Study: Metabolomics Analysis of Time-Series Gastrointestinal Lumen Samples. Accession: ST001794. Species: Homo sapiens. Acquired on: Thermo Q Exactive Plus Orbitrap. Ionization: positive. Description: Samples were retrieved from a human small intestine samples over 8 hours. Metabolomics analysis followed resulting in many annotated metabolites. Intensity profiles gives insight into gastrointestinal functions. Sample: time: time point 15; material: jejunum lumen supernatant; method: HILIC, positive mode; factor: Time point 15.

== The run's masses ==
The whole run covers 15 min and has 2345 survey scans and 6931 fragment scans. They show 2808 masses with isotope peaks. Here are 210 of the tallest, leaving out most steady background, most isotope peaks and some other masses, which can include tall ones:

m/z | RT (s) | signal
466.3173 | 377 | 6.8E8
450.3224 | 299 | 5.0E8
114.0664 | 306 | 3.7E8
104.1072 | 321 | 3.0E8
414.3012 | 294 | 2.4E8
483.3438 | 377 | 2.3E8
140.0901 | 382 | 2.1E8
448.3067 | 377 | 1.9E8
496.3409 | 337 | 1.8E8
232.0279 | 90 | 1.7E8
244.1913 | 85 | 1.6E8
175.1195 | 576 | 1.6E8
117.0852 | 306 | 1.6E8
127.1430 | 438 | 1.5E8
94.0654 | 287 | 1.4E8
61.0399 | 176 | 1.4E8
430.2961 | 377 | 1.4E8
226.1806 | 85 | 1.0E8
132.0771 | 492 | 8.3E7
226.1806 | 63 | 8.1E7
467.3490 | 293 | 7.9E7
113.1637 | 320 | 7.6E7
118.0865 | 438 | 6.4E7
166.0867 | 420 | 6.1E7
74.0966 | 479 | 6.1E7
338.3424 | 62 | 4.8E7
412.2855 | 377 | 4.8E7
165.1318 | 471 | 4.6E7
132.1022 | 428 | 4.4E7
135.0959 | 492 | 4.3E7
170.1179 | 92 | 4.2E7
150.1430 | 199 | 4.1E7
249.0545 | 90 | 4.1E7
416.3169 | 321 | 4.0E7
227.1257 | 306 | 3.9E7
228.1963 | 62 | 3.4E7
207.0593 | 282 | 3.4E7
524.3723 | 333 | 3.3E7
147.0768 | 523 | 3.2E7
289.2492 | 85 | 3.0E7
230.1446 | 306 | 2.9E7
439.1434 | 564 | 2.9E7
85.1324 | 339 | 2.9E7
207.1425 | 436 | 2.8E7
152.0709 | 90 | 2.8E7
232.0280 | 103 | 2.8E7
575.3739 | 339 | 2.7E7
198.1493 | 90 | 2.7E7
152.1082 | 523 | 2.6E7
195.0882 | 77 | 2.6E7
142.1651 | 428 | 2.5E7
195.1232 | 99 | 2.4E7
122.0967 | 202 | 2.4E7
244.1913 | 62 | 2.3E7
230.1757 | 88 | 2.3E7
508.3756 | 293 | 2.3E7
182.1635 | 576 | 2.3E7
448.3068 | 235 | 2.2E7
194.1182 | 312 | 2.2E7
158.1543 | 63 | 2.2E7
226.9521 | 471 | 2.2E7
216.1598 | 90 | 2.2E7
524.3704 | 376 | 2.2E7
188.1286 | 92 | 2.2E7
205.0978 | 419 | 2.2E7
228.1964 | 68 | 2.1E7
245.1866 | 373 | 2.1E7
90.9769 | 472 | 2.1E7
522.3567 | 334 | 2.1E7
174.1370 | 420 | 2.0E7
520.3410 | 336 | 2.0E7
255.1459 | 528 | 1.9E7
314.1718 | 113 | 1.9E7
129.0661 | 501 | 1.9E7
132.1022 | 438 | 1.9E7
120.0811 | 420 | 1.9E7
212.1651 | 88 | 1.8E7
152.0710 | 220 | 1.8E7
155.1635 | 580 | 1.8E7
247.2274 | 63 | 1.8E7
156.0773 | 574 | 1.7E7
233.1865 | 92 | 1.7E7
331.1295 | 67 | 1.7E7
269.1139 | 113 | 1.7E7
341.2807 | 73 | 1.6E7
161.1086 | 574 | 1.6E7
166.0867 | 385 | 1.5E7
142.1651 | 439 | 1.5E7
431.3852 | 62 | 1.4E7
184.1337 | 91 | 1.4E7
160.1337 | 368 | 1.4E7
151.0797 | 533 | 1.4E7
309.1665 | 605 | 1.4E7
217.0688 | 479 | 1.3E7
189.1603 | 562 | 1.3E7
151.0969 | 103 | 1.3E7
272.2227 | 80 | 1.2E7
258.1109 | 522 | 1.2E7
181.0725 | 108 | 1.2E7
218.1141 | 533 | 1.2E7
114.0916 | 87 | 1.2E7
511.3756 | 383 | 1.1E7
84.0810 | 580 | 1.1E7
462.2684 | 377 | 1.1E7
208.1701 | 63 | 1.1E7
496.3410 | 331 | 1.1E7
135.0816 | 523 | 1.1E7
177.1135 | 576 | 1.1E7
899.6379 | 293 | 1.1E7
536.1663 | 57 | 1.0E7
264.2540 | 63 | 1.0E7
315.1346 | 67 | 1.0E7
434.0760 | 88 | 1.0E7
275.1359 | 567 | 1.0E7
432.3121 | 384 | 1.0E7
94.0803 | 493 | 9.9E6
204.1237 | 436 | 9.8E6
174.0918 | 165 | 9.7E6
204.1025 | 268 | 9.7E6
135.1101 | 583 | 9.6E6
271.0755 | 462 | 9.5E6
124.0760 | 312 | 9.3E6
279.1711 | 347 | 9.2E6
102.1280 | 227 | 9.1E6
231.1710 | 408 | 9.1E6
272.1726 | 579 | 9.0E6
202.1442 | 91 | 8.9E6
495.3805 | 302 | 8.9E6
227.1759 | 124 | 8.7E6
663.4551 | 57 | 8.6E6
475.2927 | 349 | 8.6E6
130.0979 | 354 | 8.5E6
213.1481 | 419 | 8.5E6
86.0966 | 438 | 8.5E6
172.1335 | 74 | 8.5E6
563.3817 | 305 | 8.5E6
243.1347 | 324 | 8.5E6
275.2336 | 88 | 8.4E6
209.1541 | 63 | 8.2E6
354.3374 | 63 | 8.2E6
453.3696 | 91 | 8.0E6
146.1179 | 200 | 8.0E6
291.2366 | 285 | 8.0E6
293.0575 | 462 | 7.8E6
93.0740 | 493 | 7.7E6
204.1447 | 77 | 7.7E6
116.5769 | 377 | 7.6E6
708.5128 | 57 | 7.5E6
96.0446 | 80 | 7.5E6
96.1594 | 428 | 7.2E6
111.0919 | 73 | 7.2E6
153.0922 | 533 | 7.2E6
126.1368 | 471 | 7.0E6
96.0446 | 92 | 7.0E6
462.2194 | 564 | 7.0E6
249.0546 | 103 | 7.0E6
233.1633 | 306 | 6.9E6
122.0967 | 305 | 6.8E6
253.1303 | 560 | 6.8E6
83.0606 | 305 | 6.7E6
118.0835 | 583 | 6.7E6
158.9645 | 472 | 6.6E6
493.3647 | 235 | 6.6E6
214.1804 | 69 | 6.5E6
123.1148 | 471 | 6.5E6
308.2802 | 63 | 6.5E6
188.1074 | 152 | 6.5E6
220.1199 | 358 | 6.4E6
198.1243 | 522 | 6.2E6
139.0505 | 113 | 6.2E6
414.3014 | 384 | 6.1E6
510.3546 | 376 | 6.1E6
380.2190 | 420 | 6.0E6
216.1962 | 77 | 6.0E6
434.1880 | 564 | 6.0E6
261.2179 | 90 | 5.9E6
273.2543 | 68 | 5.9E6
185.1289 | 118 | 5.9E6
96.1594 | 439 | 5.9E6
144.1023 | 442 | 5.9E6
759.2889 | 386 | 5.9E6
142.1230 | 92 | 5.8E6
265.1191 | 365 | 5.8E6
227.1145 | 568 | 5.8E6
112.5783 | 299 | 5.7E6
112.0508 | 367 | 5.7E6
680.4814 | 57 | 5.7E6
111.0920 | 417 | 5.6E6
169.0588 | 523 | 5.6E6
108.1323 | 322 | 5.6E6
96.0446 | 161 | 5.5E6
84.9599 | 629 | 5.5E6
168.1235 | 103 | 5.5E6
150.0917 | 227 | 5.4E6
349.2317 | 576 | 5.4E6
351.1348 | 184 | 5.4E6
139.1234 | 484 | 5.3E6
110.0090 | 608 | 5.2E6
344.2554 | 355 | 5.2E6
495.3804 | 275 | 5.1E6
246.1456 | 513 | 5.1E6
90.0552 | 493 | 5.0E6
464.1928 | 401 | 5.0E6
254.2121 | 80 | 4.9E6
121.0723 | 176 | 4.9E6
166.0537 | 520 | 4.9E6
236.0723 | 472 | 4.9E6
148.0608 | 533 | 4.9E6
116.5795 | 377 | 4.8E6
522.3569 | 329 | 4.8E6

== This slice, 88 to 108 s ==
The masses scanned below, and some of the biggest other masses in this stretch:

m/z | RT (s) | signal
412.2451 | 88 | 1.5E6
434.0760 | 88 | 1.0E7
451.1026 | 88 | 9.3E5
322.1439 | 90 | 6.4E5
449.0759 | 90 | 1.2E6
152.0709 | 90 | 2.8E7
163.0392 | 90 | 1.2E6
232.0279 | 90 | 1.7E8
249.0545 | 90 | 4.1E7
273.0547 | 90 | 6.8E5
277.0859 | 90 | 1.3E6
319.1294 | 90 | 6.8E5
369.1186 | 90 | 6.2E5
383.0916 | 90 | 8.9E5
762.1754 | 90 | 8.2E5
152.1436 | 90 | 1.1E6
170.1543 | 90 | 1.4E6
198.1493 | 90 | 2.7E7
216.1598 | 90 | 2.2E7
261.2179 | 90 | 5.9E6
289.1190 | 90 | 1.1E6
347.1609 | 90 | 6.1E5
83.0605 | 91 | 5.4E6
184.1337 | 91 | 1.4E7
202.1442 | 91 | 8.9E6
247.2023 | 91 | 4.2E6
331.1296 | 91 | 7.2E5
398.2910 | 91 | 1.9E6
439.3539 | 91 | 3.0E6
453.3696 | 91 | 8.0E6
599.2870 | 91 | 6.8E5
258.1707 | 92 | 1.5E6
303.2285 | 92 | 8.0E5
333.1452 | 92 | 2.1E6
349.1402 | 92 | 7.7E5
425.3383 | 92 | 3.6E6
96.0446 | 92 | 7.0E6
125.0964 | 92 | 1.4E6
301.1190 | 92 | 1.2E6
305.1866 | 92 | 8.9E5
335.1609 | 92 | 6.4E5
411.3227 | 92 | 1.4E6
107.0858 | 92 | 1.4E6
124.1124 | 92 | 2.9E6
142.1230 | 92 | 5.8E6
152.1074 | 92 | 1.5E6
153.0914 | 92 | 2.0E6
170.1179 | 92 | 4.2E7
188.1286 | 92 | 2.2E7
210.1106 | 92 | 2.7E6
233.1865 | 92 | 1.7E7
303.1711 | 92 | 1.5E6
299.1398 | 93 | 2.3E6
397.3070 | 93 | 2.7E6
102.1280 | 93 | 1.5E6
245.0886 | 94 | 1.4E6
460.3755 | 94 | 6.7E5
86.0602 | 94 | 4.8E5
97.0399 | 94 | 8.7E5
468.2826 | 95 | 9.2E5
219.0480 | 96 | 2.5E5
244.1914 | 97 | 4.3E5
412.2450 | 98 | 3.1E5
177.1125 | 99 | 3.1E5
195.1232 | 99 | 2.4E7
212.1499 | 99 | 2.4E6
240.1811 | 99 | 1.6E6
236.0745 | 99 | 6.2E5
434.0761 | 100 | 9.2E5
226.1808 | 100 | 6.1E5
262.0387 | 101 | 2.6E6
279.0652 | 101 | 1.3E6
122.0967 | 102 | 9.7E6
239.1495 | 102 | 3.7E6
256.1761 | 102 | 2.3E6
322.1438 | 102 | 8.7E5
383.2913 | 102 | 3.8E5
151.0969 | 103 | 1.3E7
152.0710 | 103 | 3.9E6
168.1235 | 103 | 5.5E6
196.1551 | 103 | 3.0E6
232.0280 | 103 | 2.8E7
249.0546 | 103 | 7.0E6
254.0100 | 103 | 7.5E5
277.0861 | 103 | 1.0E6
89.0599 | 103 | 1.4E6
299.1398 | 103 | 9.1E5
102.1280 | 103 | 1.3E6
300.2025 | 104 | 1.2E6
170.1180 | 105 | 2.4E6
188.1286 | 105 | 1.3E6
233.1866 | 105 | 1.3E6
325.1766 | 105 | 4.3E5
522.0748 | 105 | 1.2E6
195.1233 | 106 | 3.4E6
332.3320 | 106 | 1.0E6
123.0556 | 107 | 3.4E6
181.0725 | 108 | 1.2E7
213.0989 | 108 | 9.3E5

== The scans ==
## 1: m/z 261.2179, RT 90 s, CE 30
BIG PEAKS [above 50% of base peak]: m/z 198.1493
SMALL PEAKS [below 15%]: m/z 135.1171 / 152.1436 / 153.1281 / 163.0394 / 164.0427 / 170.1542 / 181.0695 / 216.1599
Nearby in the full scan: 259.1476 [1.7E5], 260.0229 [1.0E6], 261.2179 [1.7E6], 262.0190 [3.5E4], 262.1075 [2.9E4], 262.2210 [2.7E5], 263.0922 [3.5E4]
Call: Ion C13H29N2O3+, likely [M+NH4]+ of C13H25NO3; structure open. (p = 0.72).
Ranked candidates for C13H25NO3 [M+NH4]+:
- 0.17 CN(C)C(=O)CCCCCCCCCC(=O)O (in silico)
- 0.05 11-(ethylamino)-11-oxoundecanoic acid, CCNC(=O)CCCCCCCCCC(=O)O
- 0.78 other
Peak formulas, by exact mass:
- 216.1599 C11H22NO3+ (loss of C2H7N)
- 198.1493 C11H20NO2+
- 135.1171 C10H15+

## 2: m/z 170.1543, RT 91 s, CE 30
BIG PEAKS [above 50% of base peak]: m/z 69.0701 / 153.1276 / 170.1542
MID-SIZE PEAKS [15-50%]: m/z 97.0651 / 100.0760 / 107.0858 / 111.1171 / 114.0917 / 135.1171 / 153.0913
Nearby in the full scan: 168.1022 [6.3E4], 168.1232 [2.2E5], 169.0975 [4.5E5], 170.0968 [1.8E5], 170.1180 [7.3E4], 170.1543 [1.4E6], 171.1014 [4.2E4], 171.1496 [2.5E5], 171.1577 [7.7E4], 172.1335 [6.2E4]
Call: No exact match. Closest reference: 10-Hydroxydecanoic acid, O=C(O)CCCCCCCCCO ([M+H-H2O]+ 171.1380), shifted by -0.9840 (+HN -O). 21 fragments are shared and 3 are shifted. Ion formula C10H20NO+. Most simply O replaced by NH (such as acid to amide), position undetermined. The scaffold is a hypothesis.
Peak formulas, by exact mass:
- 170.1542 C10H20NO+ (precursor)
- 153.1276 C10H17O+ (loss of NH3)
- 135.1171 C10H15+ (loss of H2O + NH3)
- 114.0917 C6H12NO+ (loss of C4H8)
- 111.1171 C8H15+ (loss of C2H5NO)
- 107.0858 C8H11+
- 100.0760 C5H10NO+ (loss of C5H10)
- 97.0651 C6H9O+ (loss of C4H11N)
- 69.0701 C5H9+ (loss of C5H11NO)

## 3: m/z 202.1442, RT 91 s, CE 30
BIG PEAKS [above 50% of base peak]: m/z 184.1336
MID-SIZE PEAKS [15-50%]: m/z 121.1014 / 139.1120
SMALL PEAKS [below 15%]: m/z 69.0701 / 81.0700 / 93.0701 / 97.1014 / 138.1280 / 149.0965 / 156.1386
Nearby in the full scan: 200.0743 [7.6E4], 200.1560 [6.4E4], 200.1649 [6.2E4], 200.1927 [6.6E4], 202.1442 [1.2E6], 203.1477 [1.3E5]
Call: Ion formula C10H20NO3+; adduct and structure open. (p = 1.00).
Peak formulas, by exact mass:
- 184.1336 C10H18NO2+ (loss of H2O)
- 156.1386 C9H18NO+ (loss of CH2O2)
- 149.0965 C10H13O+ (loss of 2 H2O + NH3)
- 139.1120 C9H15O+ (loss of CH5NO2)
- 138.1280 C9H16N+ (loss of CH2O2 + H2O)
- 121.1014 C9H13+
- 97.1014 C7H13+ (loss of C3H7NO3)
- 81.0700 C6H9+ (loss of C4H11NO3)
- 69.0701 C5H9+ (loss of C5H11NO3)

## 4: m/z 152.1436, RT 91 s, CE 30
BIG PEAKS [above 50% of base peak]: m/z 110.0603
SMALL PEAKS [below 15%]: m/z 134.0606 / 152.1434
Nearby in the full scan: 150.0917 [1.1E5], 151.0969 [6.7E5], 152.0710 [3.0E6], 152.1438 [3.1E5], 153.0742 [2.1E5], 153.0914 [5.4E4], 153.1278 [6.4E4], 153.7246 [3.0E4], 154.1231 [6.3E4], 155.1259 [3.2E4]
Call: Best ion formula, uncertain: C10H18N+. The spectrum may be mixed.

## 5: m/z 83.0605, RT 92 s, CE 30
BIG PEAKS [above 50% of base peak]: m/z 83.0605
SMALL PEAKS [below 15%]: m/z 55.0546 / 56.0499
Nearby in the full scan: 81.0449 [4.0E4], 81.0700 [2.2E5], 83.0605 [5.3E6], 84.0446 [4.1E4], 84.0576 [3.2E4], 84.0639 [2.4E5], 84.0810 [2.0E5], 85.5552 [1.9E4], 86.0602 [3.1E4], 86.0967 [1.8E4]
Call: Ion C4H7N2+, likely [M+H]+ of C4H6N2; structure open. (p = 0.93).
Ranked candidates for C4H6N2 [M+H]+:
- 0.35 Fomepizole, Cc1cn[nH]c1
- 0.05 4-methylimidazole, Cc1cnc[nH]1
- 0.04 N-methylpyrazole, Cn1cccn1
- 0.03 5-methyl-1H-pyrazole, Cc1ccn[nH]1
- 0.03 1-Methylimidazole, Cn1ccnc1
- 0.50 other
Peak formulas, by exact mass:
- 83.0605 C4H7N2+ (precursor)
- 56.0499 C3H6N+ (loss of HCN)

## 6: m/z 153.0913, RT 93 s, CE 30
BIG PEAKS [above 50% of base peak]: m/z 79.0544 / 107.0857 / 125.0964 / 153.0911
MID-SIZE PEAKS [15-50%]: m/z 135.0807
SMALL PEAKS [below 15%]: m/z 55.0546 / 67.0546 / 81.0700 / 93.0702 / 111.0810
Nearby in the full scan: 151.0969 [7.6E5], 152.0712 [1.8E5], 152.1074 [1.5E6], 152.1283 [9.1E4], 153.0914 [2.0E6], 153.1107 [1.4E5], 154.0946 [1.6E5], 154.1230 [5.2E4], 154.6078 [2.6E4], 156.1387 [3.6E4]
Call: Ion formula C9H13O2+; adduct and structure open. May be an in-source fragment. (p = 1.00).
Peak formulas, by exact mass:
- 153.0911 C9H13O2+ (precursor)
- 135.0807 C9H11O+ (loss of H2O)
- 125.0964 C8H13O+ (loss of CO)
- 111.0810 C7H11O+ (loss of C2H2O)
- 107.0857 C8H11+ (loss of CH2O2)
- 93.0702 C7H9+ (loss of C2H4O2)
- 81.0700 C6H9+ (loss of C3H4O2)
- 79.0544 C6H7+ (loss of C3H6O2)
- 67.0546 C5H7+ (loss of C4H6O2)
- 55.0546 C4H7+ (loss of C5H6O2)

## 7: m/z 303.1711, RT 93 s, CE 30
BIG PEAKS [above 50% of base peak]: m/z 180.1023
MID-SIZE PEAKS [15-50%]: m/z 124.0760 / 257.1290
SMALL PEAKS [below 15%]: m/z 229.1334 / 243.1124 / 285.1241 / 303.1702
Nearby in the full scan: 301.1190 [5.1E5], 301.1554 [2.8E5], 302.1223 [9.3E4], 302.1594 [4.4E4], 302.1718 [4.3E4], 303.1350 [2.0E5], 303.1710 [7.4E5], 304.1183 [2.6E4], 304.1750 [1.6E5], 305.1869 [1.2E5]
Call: Best ion formula, uncertain: C17H23N2O3+. (p = 0.75).
Peak formulas, by exact mass:
- 303.1702 C17H23N2O3+ (precursor)
- 257.1290 C15H17N2O2+ (loss of C2H6O)
- 243.1124 C14H15N2O2+ (loss of C3H8O)
- 180.1023 C10H14NO2+ (loss of C7H9NO)
- 124.0760 C7H10NO+ (loss of C10H13NO2)

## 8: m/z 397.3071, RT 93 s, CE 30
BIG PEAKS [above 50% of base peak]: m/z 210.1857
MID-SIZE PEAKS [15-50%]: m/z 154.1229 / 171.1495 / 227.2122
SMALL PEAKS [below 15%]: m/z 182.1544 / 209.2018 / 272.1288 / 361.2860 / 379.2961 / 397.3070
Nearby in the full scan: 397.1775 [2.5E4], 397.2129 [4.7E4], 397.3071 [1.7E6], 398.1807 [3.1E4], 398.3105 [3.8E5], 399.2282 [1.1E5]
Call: Ion formula C22H41N2O4+; adduct and structure open. (p = 0.97).
Peak formulas, by exact mass:
- 397.3070 C22H41N2O4+ (precursor)
- 379.2961 C22H39N2O3+ (loss of H2O)
- 361.2860 C22H37N2O2+ (loss of 2 H2O)
- 227.2122 C13H27N2O+ (loss of C9H14O3)
- 210.1857 C13H24NO+ (loss of C9H17NO3)
- 209.2018 C13H25N2+ (loss of C9H16O4)
- 182.1544 C11H20NO+
- 171.1495 C9H19N2O+
- 154.1229 C9H16NO+

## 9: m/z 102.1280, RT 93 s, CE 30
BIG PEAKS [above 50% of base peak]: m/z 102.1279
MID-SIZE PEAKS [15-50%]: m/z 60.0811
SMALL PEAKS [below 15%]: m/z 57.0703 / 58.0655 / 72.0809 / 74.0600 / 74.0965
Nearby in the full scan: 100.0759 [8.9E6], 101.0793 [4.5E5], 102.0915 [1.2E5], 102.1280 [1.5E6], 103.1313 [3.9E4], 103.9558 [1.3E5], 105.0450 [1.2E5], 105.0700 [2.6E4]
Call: Ion formula C6H16N+; adduct and structure open. (p = 1.00).
Peak formulas, by exact mass:
- 102.1279 C6H16N+ (precursor)
- 74.0965 C4H12N+ (loss of C2H4)
- 60.0811 C3H10N+ (loss of C3H6)
- 58.0655 C3H8N+ (loss of C3H8)

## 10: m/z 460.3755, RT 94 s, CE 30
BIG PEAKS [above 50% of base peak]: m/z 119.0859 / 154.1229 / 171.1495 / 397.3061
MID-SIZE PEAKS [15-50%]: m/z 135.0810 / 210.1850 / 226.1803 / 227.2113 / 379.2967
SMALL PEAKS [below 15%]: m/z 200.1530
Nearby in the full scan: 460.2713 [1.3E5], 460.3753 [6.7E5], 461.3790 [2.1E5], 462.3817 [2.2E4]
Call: Tentative formulas, best first: C24H50N3O5+, score 0.61. If right, neutral C24H49N3O5, [M+H]+. Under C24H50N3O5+: assigned ions: 397.3061 C22H41N2O4+, 379.2967 C22H39N2O3+, 226.1803 C13H24NO2+, 210.1850 C13H24NO+, 171.1495 C9H19N2O+, 154.1229 C9H16NO+, 135.0810 C9H11O+, 119.0859 C9H11+.

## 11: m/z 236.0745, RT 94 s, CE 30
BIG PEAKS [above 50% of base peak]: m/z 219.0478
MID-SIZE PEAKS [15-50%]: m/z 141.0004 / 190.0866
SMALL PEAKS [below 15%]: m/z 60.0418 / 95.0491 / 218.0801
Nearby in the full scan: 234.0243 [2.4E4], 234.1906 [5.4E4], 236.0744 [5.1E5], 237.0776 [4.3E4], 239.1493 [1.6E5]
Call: Ion formula C12H14NO2S+; adduct and structure open. (p = 1.00).
Peak formulas, by exact mass:
- 219.0478 C12H11O2S+ (loss of NH3)
- 190.0866 C11H12NO2+ (loss of CH2S)
- 141.0004 C6H5O2S+ (loss of C6H9N)
- 95.0491 C6H7O+ (loss of C6H7NOS)

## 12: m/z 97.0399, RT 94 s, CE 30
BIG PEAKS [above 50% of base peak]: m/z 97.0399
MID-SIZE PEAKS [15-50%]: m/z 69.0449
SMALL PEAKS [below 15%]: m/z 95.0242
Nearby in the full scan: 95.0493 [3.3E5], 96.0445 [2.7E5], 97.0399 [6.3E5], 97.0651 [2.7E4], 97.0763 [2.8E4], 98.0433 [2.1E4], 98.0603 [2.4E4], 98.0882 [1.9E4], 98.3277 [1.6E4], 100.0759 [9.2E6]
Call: Ion C4H5N2O+, likely [M+H]+ of C4H4N2O; structure open. (p = 0.98).
Ranked candidates for C4H4N2O [M+H]+:
- 0.49 1H-imidazole-5-carbaldehyde, O=Cc1cnc[nH]1
- 0.51 other
Peak formulas, by exact mass:
- 97.0399 C4H5N2O+ (precursor)
- 69.0449 C3H5N2+ (loss of CO)

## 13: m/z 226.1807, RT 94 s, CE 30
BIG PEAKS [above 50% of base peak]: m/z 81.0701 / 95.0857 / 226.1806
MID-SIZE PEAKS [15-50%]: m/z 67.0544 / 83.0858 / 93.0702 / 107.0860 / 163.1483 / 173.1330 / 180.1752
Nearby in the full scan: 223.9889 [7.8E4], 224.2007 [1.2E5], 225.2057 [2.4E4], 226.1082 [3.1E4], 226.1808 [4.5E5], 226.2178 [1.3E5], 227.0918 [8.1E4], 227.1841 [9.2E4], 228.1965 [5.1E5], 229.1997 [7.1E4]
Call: Ion formula C13H24NO2+; adduct and structure open. (p = 1.00).
Peak formulas, by exact mass:
- 226.1806 C13H24NO2+ (precursor)
- 180.1752 C12H22N+ (loss of CH2O2)
- 173.1330 C13H17+ (loss of 2 H2O + NH3)
- 163.1483 C12H19+ (loss of CH5NO2)
- 107.0860 C8H11+ (loss of C5H13NO2)
- 95.0857 C7H11+ (loss of C6H13NO2)
- 93.0702 C7H9+ (loss of C6H15NO2)
- 83.0858 C6H11+ (loss of C7H13NO2)
- 81.0701 C6H9+ (loss of C7H15NO2)
- 67.0544 C5H7+ (loss of C8H17NO2)

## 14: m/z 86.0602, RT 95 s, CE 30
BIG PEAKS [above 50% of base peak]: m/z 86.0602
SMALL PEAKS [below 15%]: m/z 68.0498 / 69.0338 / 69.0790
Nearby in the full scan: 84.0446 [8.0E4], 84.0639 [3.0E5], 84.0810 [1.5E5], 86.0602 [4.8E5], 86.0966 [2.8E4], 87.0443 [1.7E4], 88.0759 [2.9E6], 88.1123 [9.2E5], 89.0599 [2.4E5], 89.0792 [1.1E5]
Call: Ion C4H8NO+, likely [M+H]+ of C4H7NO; structure open. (p = 0.99).
Peak formulas, by exact mass:
- 86.0602 C4H8NO+ (precursor)
- 69.0338 C4H5O+ (loss of NH3)
- 68.0498 C4H6N+ (loss of H2O)

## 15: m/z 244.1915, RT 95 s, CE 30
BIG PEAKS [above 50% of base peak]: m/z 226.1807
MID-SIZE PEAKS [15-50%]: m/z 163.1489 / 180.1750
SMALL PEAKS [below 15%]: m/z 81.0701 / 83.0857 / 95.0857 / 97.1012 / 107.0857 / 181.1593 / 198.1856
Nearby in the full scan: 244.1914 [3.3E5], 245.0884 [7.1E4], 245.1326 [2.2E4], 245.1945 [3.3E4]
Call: Ion C13H26NO3+, likely [M+H]+ of C13H25NO3; structure open. (p = 0.96).
Ranked candidates for C13H25NO3 [M+H]+:
- 0.21 13-amino-13-oxotridecanoic acid, NC(=O)CCCCCCCCCCCC(=O)O (in silico)
- 0.79 other
Peak formulas, by exact mass:
- 226.1807 C13H24NO2+ (loss of H2O)
- 198.1856 C12H24NO+ (loss of CH2O2)
- 181.1593 C12H21O+ (loss of CH5NO2)
- 180.1750 C12H22N+ (loss of CH2O2 + H2O)
- 163.1489 C12H19+
- 107.0857 C8H11+
- 97.1012 C7H13+ (loss of C6H13NO3)
- 95.0857 C7H11+ (loss of C6H15NO3)
- 83.0857 C6H11+ (loss of C7H15NO3)
- 81.0701 C6H9+ (loss of C7H17NO3)

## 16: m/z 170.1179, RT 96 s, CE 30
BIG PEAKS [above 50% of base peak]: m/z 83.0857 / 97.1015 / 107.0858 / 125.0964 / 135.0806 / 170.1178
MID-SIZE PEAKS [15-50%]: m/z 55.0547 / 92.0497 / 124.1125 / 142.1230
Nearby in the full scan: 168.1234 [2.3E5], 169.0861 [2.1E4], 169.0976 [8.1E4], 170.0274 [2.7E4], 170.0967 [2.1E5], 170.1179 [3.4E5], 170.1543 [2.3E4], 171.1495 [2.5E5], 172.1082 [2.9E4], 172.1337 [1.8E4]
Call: Ion formula C9H16NO2+; adduct and structure open. (p = 1.00).
Peak formulas, by exact mass:
- 170.1178 C9H16NO2+ (precursor)
- 142.1230 C8H16NO+ (loss of CO)
- 135.0806 C9H11O+ (loss of H2O + NH3)
- 125.0964 C8H13O+ (loss of CH3NO)
- 124.1125 C8H14N+ (loss of CH2O2)
- 107.0858 C8H11+ (loss of CH5NO2)
- 97.1015 C7H13+ (loss of C2H3NO2)
- 92.0497 C6H6N+
- 83.0857 C6H11+ (loss of C3H5NO2)
- 55.0547 C4H7+ (loss of C5H9NO2)

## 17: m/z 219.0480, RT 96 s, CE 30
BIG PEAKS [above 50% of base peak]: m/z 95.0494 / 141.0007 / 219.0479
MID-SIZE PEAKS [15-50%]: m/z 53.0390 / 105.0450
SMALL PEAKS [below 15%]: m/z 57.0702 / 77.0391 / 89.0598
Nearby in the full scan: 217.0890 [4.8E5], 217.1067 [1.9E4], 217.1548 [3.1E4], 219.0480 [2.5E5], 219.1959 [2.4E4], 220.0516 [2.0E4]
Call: Ion formula C12H11O2S+; adduct and structure open. (p = 1.00).
Peak formulas, by exact mass:
- 219.0479 C12H11O2S+ (precursor)
- 141.0007 C6H5O2S+ (loss of C6H6)
- 95.0494 C6H7O+ (loss of C6H4OS)
- 53.0390 C4H5+ (loss of C8H6O2S)

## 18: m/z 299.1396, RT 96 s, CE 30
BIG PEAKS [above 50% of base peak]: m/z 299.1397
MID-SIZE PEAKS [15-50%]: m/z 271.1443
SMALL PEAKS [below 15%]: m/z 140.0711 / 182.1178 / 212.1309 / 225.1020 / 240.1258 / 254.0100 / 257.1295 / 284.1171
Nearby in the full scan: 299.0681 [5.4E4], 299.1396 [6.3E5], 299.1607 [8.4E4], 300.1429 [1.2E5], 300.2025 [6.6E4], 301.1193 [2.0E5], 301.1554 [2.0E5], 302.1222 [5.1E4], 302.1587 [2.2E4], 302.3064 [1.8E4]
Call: Best ion formula, uncertain: C17H19N2O3+. (p = 0.60).
Peak formulas, by exact mass:
- 299.1397 C17H19N2O3+ (precursor)
- 284.1171 C16H16N2O3+•
- 271.1443 C16H19N2O2+ (loss of CO)
- 257.1295 C15H17N2O2+ (loss of C2H2O)
- 240.1258 C15H16N2O+•
- 225.1020 C14H13N2O+ (loss of C3H6O2)
- 212.1309 C14H16N2+•
- 140.0711 C7H10NO2+ (loss of C10H9NO)

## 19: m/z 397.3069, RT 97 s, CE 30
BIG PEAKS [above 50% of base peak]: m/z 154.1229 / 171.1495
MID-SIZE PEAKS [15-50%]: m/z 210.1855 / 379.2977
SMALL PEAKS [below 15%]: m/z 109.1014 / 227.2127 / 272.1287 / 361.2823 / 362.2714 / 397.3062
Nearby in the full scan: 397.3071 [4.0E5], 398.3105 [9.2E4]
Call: Ion formula C22H41N2O4+; adduct and structure open. (p = 0.95).
Peak formulas, by exact mass:
- 397.3062 C22H41N2O4+ (precursor)
- 227.2127 C13H27N2O+ (loss of C9H14O3)
- 210.1855 C13H24NO+ (loss of C9H17NO3)
- 171.1495 C9H19N2O+
- 154.1229 C9H16NO+
- 109.1014 C8H13+

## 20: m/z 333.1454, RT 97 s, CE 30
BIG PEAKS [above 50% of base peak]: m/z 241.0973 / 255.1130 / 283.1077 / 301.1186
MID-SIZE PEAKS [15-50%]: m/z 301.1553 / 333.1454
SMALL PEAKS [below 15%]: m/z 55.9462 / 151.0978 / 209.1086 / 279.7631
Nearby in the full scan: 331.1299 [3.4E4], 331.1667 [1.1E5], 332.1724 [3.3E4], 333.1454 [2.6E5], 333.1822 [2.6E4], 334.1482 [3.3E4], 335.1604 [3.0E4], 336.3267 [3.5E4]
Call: Ion C17H21N2O5+, likely [M+H]+ of C17H20N2O5; structure open. (p = 0.93).
Peak formulas, by exact mass:
- 333.1454 C17H21N2O5+ (precursor)
- 301.1186 C16H17N2O4+ (loss of CH4O)
- 283.1077 C16H15N2O3+
- 255.1130 C15H15N2O2+ (loss of C2H6O3)
- 241.0973 C14H13N2O2+ (loss of C3H8O3)
- 209.1086 C14H13N2+ (loss of C3H8O5)
- 151.0978 C6H15O4+ (loss of C11H6N2O)

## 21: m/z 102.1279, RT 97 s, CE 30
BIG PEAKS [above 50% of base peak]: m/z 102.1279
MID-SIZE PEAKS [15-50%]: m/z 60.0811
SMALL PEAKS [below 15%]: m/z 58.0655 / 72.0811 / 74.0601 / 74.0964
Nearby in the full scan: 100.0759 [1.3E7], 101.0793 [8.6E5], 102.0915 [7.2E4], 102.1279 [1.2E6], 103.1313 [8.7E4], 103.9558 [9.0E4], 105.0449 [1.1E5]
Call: Ion formula C6H16N+; adduct and structure open. (p = 1.00).
Peak formulas, by exact mass:
- 102.1279 C6H16N+ (precursor)
- 74.0964 C4H12N+ (loss of C2H4)
- 60.0811 C3H10N+ (loss of C3H6)
- 58.0655 C3H8N+ (loss of C3H8)

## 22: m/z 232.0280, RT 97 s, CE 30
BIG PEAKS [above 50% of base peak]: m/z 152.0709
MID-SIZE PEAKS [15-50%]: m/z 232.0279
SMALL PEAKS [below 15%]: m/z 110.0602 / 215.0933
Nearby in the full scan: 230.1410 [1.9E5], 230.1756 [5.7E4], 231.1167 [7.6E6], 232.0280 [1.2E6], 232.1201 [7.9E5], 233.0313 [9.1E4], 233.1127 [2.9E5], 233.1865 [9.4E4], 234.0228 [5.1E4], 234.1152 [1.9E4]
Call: Ion formula C8H10NO5S+; adduct and structure open. (p = 1.00).
Peak formulas, by exact mass:
- 232.0279 C8H10NO5S+ (precursor)
- 152.0709 C8H10NO2+ (loss of SO3)
- 110.0602 C6H8NO+ (loss of C2H2O4S)

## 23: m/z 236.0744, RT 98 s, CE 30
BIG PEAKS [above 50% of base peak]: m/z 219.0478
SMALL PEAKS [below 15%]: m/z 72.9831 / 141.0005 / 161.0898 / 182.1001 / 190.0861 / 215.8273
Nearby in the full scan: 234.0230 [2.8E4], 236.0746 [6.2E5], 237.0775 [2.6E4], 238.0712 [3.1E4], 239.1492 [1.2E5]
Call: [M+NH4]+ of C12H10O2S: Diphenylsulfone, O=S(=O)(c1ccccc1)c1ccccc1. (p = 0.92).
Ranked candidates for C12H10O2S [M+NH4]+:
- 0.92 Diphenylsulfone, O=S(=O)(c1ccccc1)c1ccccc1
- 0.08 other
Peak formulas, by exact mass:
- 219.0478 C12H11O2S+ (loss of NH3)
- 190.0861 C11H12NO2+ (loss of CH2S)
- 141.0005 C6H5O2S+ (piece *S(=O)(=O)c1ccccc1)

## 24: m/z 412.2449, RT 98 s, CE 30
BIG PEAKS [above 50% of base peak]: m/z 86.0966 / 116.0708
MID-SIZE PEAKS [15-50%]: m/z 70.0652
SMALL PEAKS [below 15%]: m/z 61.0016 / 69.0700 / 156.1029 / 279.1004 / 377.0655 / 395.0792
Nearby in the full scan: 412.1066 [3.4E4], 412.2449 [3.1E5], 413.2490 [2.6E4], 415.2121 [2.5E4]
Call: Ion C20H34N3O6+, likely [M+H]+ of C20H33N3O6; structure open. (p = 0.98). Likely class: Carboxylic acids and derivatives.
Peak formulas, by exact mass:
- 156.1029 C8H14NO2+
- 116.0708 C5H10NO2+
- 86.0966 C5H12N+
- 70.0652 C4H8N+

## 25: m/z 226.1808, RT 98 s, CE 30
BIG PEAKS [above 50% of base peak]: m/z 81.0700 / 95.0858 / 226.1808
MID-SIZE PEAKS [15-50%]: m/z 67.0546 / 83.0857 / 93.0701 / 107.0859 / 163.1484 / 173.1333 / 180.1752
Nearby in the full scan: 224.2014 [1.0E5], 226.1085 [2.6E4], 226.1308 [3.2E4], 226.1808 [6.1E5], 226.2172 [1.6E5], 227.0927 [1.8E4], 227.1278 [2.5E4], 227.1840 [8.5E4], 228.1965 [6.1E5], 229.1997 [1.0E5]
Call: Level 3: related to the [M+H-H2O]+ ion of Brassylic acid, O=C(O)CCCCCCCCCCCC(=O)O, with +HN -O (-0.9840 Da). (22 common, 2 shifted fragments) Ion formula C13H24NO2+. The formula is firmer than the structure.
Peak formulas, by exact mass:
- 226.1808 C13H24NO2+ (precursor)
- 180.1752 C12H22N+ (loss of CH2O2)
- 173.1333 C13H17+ (loss of 2 H2O + NH3)
- 163.1484 C12H19+ (loss of CH5NO2)
- 107.0859 C8H11+ (loss of C5H13NO2)
- 95.0858 C7H11+ (loss of C6H13NO2)
- 93.0701 C7H9+ (loss of C6H15NO2)
- 83.0857 C6H11+ (loss of C7H13NO2)
- 81.0700 C6H9+ (loss of C7H15NO2)

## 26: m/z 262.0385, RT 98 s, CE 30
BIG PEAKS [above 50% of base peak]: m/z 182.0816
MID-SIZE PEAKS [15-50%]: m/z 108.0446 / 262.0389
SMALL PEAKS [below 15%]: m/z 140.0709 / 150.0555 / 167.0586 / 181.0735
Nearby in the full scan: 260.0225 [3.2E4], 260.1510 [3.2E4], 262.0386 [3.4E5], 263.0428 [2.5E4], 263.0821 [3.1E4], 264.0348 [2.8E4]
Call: Ion formula C9H12NO6S+; adduct and structure open. (p = 1.00).
Peak formulas, by exact mass:
- 262.0389 C9H12NO6S+ (precursor)
- 182.0816 C9H12NO3+ (loss of SO3)
- 150.0555 C8H8NO2+ (loss of CH4O4S)
- 140.0709 C7H10NO2+ (loss of C2H2O4S)
- 108.0446 C6H6NO+ (loss of C3H6O5S)

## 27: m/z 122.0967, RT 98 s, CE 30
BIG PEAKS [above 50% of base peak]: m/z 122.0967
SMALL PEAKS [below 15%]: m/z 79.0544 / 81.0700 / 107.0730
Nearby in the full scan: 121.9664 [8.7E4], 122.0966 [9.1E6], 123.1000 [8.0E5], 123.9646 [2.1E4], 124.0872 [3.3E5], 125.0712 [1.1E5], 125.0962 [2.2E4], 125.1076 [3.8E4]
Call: Ion formula C8H12N+; adduct and structure open. (p = 1.00).
Peak formulas, by exact mass:
- 122.0967 C8H12N+ (precursor)
- 107.0730 C7H9N+•
- 81.0700 C6H9+ (loss of C2H3N)
- 79.0544 C6H7+ (loss of C2H5N)

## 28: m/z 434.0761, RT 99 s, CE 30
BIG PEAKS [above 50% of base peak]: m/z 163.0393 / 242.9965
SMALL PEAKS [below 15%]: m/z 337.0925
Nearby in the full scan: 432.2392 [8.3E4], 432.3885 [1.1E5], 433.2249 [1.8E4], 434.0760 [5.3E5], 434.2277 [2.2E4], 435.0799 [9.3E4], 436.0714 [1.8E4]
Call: Ion formula C16H20NO11S+; adduct and structure open. (p = 0.95).
Peak formulas, by exact mass:
- 337.0925 C16H17O8+ (loss of H3NO3S)
- 242.9965 C9H7O6S+ (loss of C7H13NO5)
- 163.0393 C9H7O3+

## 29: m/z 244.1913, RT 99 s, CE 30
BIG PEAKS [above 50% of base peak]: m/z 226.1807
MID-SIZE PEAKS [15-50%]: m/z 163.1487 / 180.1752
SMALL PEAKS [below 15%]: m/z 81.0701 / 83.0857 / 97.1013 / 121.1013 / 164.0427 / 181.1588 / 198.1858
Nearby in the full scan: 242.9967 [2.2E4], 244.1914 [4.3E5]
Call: Ion C13H26NO3+, likely [M+H]+ of C13H25NO3; structure open. (p = 0.95). Likely class: Fatty Acyls.
Ranked candidates for C13H25NO3 [M+H]+:
- 0.21 13-amino-13-oxotridecanoic acid, NC(=O)CCCCCCCCCCCC(=O)O (in silico)
- 0.79 other
Peak formulas, by exact mass:
- 226.1807 C13H24NO2+ (loss of H2O)
- 198.1858 C12H24NO+ (loss of CH2O2)
- 181.1588 C12H21O+ (loss of CH5NO2)
- 180.1752 C12H22N+ (loss of CH2O2 + H2O)
- 163.1487 C12H19+
- 121.1013 C9H13+
- 97.1013 C7H13+ (loss of C6H13NO3)
- 83.0857 C6H11+ (loss of C7H15NO3)
- 81.0701 C6H9+ (loss of C7H17NO3)

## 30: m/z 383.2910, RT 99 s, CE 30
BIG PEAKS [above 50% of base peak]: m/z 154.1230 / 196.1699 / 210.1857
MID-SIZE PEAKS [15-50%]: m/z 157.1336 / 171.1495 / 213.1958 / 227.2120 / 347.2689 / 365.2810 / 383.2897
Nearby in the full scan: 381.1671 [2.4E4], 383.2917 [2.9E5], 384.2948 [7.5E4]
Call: Ion C21H39N2O4+, likely [M+H]+ of C21H38N2O4; structure open. (p = 0.76).
Peak formulas, by exact mass:
- 383.2897 C21H39N2O4+ (precursor)
- 365.2810 C21H37N2O3+ (loss of H2O)
- 227.2120 C13H27N2O+ (loss of C8H12O3)
- 213.1958 C12H25N2O+ (loss of C9H14O3)
- 210.1857 C13H24NO+ (loss of C8H15NO3)
- 196.1699 C12H22NO+ (loss of C9H17NO3)
- 171.1495 C9H19N2O+
- 157.1336 C8H17N2O+
- 154.1230 C9H16NO+

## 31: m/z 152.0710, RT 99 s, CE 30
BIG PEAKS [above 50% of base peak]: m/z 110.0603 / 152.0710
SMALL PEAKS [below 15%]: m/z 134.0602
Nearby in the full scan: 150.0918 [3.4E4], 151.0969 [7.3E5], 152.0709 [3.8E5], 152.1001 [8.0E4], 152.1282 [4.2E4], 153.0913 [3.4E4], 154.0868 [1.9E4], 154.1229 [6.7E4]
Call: Ion formula C8H10NO2+; adduct and structure open. May be an in-source fragment. (p = 1.00).
Peak formulas, by exact mass:
- 152.0710 C8H10NO2+ (precursor)
- 134.0602 C8H8NO+ (loss of H2O)
- 110.0603 C6H8NO+ (loss of C2H2O)

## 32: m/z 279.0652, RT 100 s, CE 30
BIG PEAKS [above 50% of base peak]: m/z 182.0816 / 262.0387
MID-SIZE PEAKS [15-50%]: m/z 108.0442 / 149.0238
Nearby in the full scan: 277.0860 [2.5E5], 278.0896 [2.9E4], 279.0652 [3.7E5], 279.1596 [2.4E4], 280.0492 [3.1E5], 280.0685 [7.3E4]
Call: Ion C9H15N2O6S+, likely [M+NH4]+ of C9H11NO6S; structure open. (p = 1.00). Likely class: Organic sulfuric acids and derivatives.
Ranked candidates for C9H11NO6S [M+NH4]+:
- 0.21 (4-acetamido-2-methoxyphenyl) hydrogen sulfate, COc1cc(NC(C)=O)ccc1OS(=O)(=O)O
- 0.09 COc1ccc(NC(C)=O)cc1OS(=O)(=O)O (in silico)
- 0.04 2-methoxyacetaminophen sulfate, COc1cc(OS(=O)(=O)O)ccc1NC(C)=O
- 0.66 other
Peak formulas, by exact mass:
- 262.0387 C9H12NO6S+ (loss of NH3)
- 182.0816 C9H12NO3+ (loss of H3NO3S)
- 149.0238 C8H5O3+
- 108.0442 C6H6NO+ (loss of C3H9NO5S)

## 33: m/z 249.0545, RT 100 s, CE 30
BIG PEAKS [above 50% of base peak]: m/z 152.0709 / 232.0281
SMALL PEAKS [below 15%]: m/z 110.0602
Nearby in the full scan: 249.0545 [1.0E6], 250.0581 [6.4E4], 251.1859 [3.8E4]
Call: Elutes with scan 22, and together they fit one molecule, C8H9NO5S, as [M+H]+ there and [M+NH4]+ here. [M+NH4]+ of C8H9NO5S: Paracetamol sulfate, CC(=O)Nc1ccc(OS(=O)(=O)O)cc1. (p = 0.96). Likely class: Organic sulfuric acids and derivatives.
Ranked candidates for C8H9NO5S [M+NH4]+:
- 0.96 Paracetamol sulfate, CC(=O)Nc1ccc(OS(=O)(=O)O)cc1
- 0.04 other
Peak formulas, by exact mass:
- 232.0281 C8H10NO5S+ (loss of NH3)
- 152.0709 C8H10NO2+ (piece *Oc1ccc(NC(C)=O)cc1)

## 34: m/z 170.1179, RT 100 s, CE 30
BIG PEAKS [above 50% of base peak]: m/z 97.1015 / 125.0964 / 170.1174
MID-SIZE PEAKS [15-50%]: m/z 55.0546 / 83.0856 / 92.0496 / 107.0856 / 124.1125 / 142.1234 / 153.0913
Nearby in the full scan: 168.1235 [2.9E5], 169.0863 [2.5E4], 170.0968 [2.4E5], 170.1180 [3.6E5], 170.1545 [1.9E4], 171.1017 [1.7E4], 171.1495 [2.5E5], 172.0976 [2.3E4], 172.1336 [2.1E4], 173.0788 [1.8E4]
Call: Ion formula C9H16NO2+; adduct and structure open. (p = 1.00).
Peak formulas, by exact mass:
- 170.1174 C9H16NO2+ (precursor)
- 153.0913 C9H13O2+ (loss of NH3)
- 142.1234 C8H16NO+ (loss of CO)
- 125.0964 C8H13O+ (loss of CH3NO)
- 124.1125 C8H14N+ (loss of CH2O2)
- 107.0856 C8H11+ (loss of CH5NO2)
- 97.1015 C7H13+ (loss of C2H3NO2)
- 92.0496 C6H6N+
- 83.0856 C6H11+ (loss of C3H5NO2)
- 55.0546 C4H7+ (loss of C5H9NO2)

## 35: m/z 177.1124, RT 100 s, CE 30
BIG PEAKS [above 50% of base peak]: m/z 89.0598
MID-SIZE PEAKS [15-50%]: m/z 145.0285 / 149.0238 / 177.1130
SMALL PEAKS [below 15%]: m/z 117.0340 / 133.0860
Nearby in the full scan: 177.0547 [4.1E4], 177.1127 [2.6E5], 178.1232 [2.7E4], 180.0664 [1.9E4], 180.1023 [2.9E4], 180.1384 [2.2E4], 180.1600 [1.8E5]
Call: Ion formula C8H17O4+; adduct and structure open. (p = 0.92).
Peak formulas, by exact mass:
- 177.1130 C8H17O4+ (precursor)
- 133.0860 C6H13O3+ (loss of C2H4O)
- 89.0598 C4H9O2+ (loss of C4H8O2)

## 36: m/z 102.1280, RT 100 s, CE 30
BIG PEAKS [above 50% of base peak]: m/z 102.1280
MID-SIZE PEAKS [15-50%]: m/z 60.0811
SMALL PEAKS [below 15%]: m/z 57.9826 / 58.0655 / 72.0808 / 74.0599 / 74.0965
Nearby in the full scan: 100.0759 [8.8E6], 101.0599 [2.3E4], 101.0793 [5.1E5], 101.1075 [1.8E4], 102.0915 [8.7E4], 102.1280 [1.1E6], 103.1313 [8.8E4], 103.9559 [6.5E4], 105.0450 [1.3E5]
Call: Ion formula C6H16N+; adduct and structure open. (p = 1.00).
Peak formulas, by exact mass:
- 102.1280 C6H16N+ (precursor)
- 74.0965 C4H12N+ (loss of C2H4)
- 60.0811 C3H10N+ (loss of C3H6)
- 58.0655 C3H8N+ (loss of C3H8)

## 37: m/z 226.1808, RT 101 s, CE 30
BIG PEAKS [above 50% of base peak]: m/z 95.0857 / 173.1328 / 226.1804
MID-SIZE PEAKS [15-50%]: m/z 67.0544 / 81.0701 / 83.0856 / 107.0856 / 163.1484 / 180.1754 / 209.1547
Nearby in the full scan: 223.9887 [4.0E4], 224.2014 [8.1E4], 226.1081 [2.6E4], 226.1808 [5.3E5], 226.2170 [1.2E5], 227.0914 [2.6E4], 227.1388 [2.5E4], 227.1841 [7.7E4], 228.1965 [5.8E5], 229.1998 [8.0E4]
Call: Level 3: related to the [M+H-H2O]+ ion of Brassylic acid, O=C(O)CCCCCCCCCCCC(=O)O, with +HN -O (-0.9840 Da). 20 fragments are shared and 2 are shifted. Ion formula C13H24NO2+. Treat the relationship as a lead only.
Peak formulas, by exact mass:
- 226.1804 C13H24NO2+ (precursor)
- 209.1547 C13H21O2+ (loss of NH3)
- 180.1754 C12H22N+ (loss of CH2O2)
- 173.1328 C13H17+ (loss of 2 H2O + NH3)
- 163.1484 C12H19+ (loss of CH5NO2)
- 107.0856 C8H11+ (loss of C5H13NO2)
- 95.0857 C7H11+ (loss of C6H13NO2)
- 83.0856 C6H11+ (loss of C7H13NO2)
- 81.0701 C6H9+ (loss of C7H15NO2)

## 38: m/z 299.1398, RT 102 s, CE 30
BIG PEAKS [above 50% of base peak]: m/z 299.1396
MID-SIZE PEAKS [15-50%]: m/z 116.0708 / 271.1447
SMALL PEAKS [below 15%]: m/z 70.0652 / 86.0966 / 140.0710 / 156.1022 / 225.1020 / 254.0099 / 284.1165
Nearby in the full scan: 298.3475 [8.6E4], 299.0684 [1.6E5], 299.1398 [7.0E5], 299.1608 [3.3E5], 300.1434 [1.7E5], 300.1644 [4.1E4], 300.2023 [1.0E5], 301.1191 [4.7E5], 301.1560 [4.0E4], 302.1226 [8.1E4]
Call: Ion C17H19N2O3+, likely [M+H]+ of C17H18N2O3; structure open. (p = 0.73).
Peak formulas, by exact mass:
- 299.1396 C17H19N2O3+ (precursor)
- 284.1165 C16H16N2O3+•
- 271.1447 C16H19N2O2+ (loss of CO)
- 225.1020 C14H13N2O+ (loss of C3H6O2)
- 156.1022 C8H14NO2+ (loss of C9H5NO)
- 140.0710 C7H10NO2+ (loss of C10H9NO)
- 116.0708 C5H10NO2+ (loss of C12H9NO)
- 86.0966 C5H12N+
- 70.0652 C4H8N+

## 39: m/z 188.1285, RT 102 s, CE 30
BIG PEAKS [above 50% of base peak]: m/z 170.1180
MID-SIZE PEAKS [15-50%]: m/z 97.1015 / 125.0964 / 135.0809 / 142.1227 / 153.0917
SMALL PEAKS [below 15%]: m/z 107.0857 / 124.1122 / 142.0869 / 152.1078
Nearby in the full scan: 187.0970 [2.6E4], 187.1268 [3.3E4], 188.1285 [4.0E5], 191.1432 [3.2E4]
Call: Tentatively 9-amino-9-oxononanoic acid, NC(=O)CCCCCCCC(=O)O (C9H17NO3, [M+H]+). (p = 0.52).
Ranked candidates for C9H17NO3 [M+H]+:
- 0.52 9-amino-9-oxononanoic acid, NC(=O)CCCCCCCC(=O)O
- 0.07 8-amino-7-oxononanoic acid, CC(N)C(=O)CCCCCC(=O)O
- 0.05 8-amino-2-methyl-8-oxooctanoic acid, CC(CCCCCC(N)=O)C(=O)O
- 0.36 other
Peak formulas, by exact mass:
- 170.1180 C9H16NO2+ (loss of H2O)
- 153.0917 C9H13O2+ (loss of H2O + NH3)
- 152.1078 C9H14NO+ (loss of 2 H2O)
- 142.1227 C8H16NO+ (loss of CH2O2)
- 142.0869 C7H12NO2+ (loss of C2H6O)
- 135.0809 C9H11O+ (loss of 2 H2O + NH3)
- 125.0964 C8H13O+ (loss of CH5NO2)
- 124.1122 C8H14N+ (loss of CH2O2 + H2O)
- 107.0857 C8H11+
- 97.1015 C7H13+ (loss of C2H5NO3)

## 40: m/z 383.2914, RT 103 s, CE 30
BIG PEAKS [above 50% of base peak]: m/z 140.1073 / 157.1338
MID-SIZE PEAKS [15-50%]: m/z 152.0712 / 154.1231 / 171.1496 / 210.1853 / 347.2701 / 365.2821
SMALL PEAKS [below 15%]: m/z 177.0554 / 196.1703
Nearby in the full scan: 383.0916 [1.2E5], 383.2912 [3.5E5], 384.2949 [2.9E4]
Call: Ion formula C21H39N2O4+; adduct and structure open. (p = 0.99).
Peak formulas, by exact mass:
- 347.2701 C21H35N2O2+ (loss of 2 H2O)
- 210.1853 C13H24NO+ (loss of C8H15NO3)
- 196.1703 C12H22NO+ (loss of C9H17NO3)
- 177.0554 C10H9O3+
- 171.1496 C9H19N2O+
- 157.1338 C8H17N2O+
- 154.1231 C9H16NO+
- 152.0712 C8H10NO2+
- 140.1073 C8H14NO+

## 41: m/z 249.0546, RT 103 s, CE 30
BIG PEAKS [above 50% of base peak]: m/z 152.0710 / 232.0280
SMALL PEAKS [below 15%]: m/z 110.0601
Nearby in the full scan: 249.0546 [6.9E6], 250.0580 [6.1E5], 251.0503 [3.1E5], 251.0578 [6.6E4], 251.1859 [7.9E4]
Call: Comes out with scan 22, and together they fit one molecule, C8H9NO5S, as [M+H]+ there and [M+NH4]+ here. [M+NH4]+ of C8H9NO5S: Paracetamol sulfate, CC(=O)Nc1ccc(OS(=O)(=O)O)cc1. (p = 0.96). Likely class: Organic sulfuric acids and derivatives.
Ranked candidates for C8H9NO5S [M+NH4]+:
- 0.96 Paracetamol sulfate, CC(=O)Nc1ccc(OS(=O)(=O)O)cc1
- 0.04 other
Peak formulas, by exact mass:
- 232.0280 C8H10NO5S+ (loss of NH3)
- 152.0710 C8H10NO2+ (piece *Oc1ccc(NC(C)=O)cc1)

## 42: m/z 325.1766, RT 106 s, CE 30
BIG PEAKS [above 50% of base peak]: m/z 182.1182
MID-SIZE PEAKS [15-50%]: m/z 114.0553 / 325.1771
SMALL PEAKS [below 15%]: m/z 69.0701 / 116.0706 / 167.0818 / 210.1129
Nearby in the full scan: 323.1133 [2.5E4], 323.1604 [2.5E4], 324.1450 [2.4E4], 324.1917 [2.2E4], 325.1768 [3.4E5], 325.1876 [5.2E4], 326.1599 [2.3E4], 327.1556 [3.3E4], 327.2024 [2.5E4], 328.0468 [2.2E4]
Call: Formula only (level 4): C16H24N2O5, [M+H]+.
Peak formulas, by exact mass:
- 325.1771 C16H25N2O5+ (precursor)
- 210.1129 C11H16NO3+ (loss of C5H9NO2)
- 182.1182 C10H16NO2+ (loss of C6H9NO3)
- 167.0818 C8H11N2O2+ (loss of C8H14O3)
- 116.0706 C5H10NO2+
- 114.0553 C5H8NO2+
- 69.0701 C5H9+

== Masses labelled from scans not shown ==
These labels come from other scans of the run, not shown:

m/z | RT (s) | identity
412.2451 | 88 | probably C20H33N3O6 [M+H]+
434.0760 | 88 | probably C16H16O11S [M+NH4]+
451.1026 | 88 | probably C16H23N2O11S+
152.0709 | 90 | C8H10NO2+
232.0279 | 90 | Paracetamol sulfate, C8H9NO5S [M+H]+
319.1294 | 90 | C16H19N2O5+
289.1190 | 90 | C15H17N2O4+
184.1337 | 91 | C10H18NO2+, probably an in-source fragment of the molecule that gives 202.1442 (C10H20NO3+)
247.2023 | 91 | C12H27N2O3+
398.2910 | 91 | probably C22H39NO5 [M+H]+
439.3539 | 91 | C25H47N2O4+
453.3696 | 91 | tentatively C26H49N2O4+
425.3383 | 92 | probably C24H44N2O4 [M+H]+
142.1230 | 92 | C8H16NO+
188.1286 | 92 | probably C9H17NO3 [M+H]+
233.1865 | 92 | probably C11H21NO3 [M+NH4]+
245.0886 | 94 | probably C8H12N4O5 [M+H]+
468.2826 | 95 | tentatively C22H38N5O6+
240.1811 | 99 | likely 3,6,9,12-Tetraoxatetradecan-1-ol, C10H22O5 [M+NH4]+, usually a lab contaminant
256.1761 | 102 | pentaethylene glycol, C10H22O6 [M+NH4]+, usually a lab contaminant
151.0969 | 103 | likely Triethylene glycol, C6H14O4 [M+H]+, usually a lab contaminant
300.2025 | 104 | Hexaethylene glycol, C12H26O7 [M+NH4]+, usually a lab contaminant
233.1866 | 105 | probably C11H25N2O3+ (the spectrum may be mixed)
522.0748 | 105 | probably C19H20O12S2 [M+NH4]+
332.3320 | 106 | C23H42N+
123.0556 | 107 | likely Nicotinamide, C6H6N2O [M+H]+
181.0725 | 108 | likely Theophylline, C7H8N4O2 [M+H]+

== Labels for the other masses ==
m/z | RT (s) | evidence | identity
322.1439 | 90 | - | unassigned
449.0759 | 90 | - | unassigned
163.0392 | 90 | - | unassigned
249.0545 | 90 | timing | probably [M+NH4]+ of the molecule that gives 232.0279 (Paracetamol sulfate)
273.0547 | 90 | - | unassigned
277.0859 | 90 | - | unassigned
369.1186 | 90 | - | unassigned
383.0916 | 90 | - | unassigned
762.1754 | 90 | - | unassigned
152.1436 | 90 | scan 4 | tentatively C10H18N+ (the spectrum may be mixed)
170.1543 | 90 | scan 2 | C10H20NO+
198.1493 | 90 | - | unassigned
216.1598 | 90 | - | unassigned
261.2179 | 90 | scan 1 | probably C13H25NO3 [M+NH4]+
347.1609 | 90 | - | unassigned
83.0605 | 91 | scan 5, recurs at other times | probably C4H6N2 [M+H]+ (perhaps background, or a peak's tail)
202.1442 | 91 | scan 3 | C10H20NO3+
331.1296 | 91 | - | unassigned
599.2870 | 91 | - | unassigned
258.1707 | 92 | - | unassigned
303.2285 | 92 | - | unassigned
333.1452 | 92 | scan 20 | probably C17H20N2O5 [M+H]+
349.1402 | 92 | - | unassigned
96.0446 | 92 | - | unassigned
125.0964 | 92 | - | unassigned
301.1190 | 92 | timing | probably an in-source fragment of the molecule that gives 333.1452 (C17H20N2O5)
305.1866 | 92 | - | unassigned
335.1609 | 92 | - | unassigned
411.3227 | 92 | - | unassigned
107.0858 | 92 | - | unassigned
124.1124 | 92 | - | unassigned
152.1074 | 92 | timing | probably [M+H-2H2O]+ of the molecule that gives 188.1286 (C9H17NO3)
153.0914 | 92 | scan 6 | C9H13O2+
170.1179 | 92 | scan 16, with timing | probably [M+H-H2O]+ of the molecule that gives 188.1286 (C9H17NO3)
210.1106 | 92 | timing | probably [M+Na]+ of the molecule that gives 188.1286 (C9H17NO3)
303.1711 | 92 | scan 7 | tentatively C17H23N2O3+
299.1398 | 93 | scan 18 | tentatively C17H19N2O3+
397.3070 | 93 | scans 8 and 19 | C22H41N2O4+
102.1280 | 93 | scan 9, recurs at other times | C6H16N+ (perhaps background, or a peak's tail)
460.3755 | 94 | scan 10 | unassigned
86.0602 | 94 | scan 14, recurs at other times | probably C4H7NO [M+H]+ (perhaps background, or a peak's tail)
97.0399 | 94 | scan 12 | probably C4H4N2O [M+H]+
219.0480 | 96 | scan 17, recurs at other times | C12H11O2S+ (perhaps background, or a peak's tail)
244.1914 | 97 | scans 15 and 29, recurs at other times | probably C13H25NO3 [M+H]+ (perhaps background, or a peak's tail)
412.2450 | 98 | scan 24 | probably C20H33N3O6 [M+H]+
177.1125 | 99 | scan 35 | C8H17O4+
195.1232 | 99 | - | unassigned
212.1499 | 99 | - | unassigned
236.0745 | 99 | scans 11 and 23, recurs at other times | Diphenylsulfone, C12H10O2S [M+NH4]+, usually a lab contaminant (perhaps background, or a peak's tail)
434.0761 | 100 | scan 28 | C16H20NO11S+
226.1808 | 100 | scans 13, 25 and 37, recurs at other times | C13H24NO2+ (perhaps background, or a peak's tail)
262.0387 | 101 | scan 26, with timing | probably [M+H]+ of the molecule that gives 279.0652 (C9H11NO6S)
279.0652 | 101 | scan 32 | probably C9H11NO6S [M+NH4]+
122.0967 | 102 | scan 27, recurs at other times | C8H12N+ (perhaps background, or a peak's tail)
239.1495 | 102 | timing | probably [M+H]+ of the molecule that gives 256.1761 (pentaethylene glycol), usually a lab contaminant
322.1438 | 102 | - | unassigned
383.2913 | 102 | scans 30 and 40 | probably C21H38N2O4 [M+H]+
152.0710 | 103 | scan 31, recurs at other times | C8H10NO2+ (perhaps background, or a peak's tail)
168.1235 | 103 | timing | probably [M+NH4]+ of the molecule that gives 151.0969 (likely Triethylene glycol), usually a lab contaminant
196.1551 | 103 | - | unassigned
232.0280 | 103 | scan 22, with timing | probably [M+H]+ of the molecule that gives 249.0546 (Paracetamol sulfate)
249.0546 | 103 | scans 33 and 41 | Paracetamol sulfate, C8H9NO5S [M+NH4]+
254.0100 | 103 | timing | probably [M+Na]+ of the molecule that gives 249.0546 (Paracetamol sulfate)
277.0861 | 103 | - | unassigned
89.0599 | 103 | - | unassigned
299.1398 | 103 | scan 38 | probably C17H18N2O3 [M+H]+
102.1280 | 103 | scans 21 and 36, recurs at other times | C6H16N+ (perhaps background, or a peak's tail)
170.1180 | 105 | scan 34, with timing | probably [M+H-H2O]+ of the molecule that gives 188.1286 (tentatively 9-amino-9-oxononanoic acid)
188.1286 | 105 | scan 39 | tentatively 9-amino-9-oxononanoic acid, C9H17NO3 [M+H]+
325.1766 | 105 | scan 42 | probably C16H24N2O5 [M+H]+
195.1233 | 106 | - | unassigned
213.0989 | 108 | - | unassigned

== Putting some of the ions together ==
- At 90 s, 2 masses probably come from one molecule, Paracetamol sulfate (C8H9NO5S): 232.0279 [M+H]+ and 249.0545 [M+NH4]+.
- At 92 s, 2 masses probably come from one molecule, C17H20N2O5: 333.1452 [M+H]+ and 301.1190 fragment.
- At 92 s, 4 masses probably come from one molecule, C9H17NO3: 188.1286 [M+H]+, 210.1106 [M+Na]+, 170.1179 [M+H-H2O]+ and 152.1074 [M+H-2H2O]+.
- At 101 s, 2 masses probably come from one molecule, C9H11NO6S: 279.0652 [M+NH4]+ and 262.0387 [M+H]+.
- At 102 s, 2 masses probably come from one molecule, pentaethylene glycol (C10H22O6), usually a lab contaminant: 256.1761 [M+NH4]+ and 239.1495 [M+H]+.
- At 103 s, 3 masses probably come from one molecule, Paracetamol sulfate (C8H9NO5S): 249.0546 [M+NH4]+, 232.0280 [M+H]+ and 254.0100 [M+Na]+.
- At 103 s, 2 masses probably come from one molecule, likely Triethylene glycol (C6H14O4), usually a lab contaminant: 151.0969 [M+H]+ and 168.1235 [M+NH4]+.
- At 105 s, 2 masses probably come from one molecule, tentatively 9-amino-9-oxononanoic acid (C9H17NO3): 188.1286 [M+H]+ and 170.1180 [M+H-H2O]+.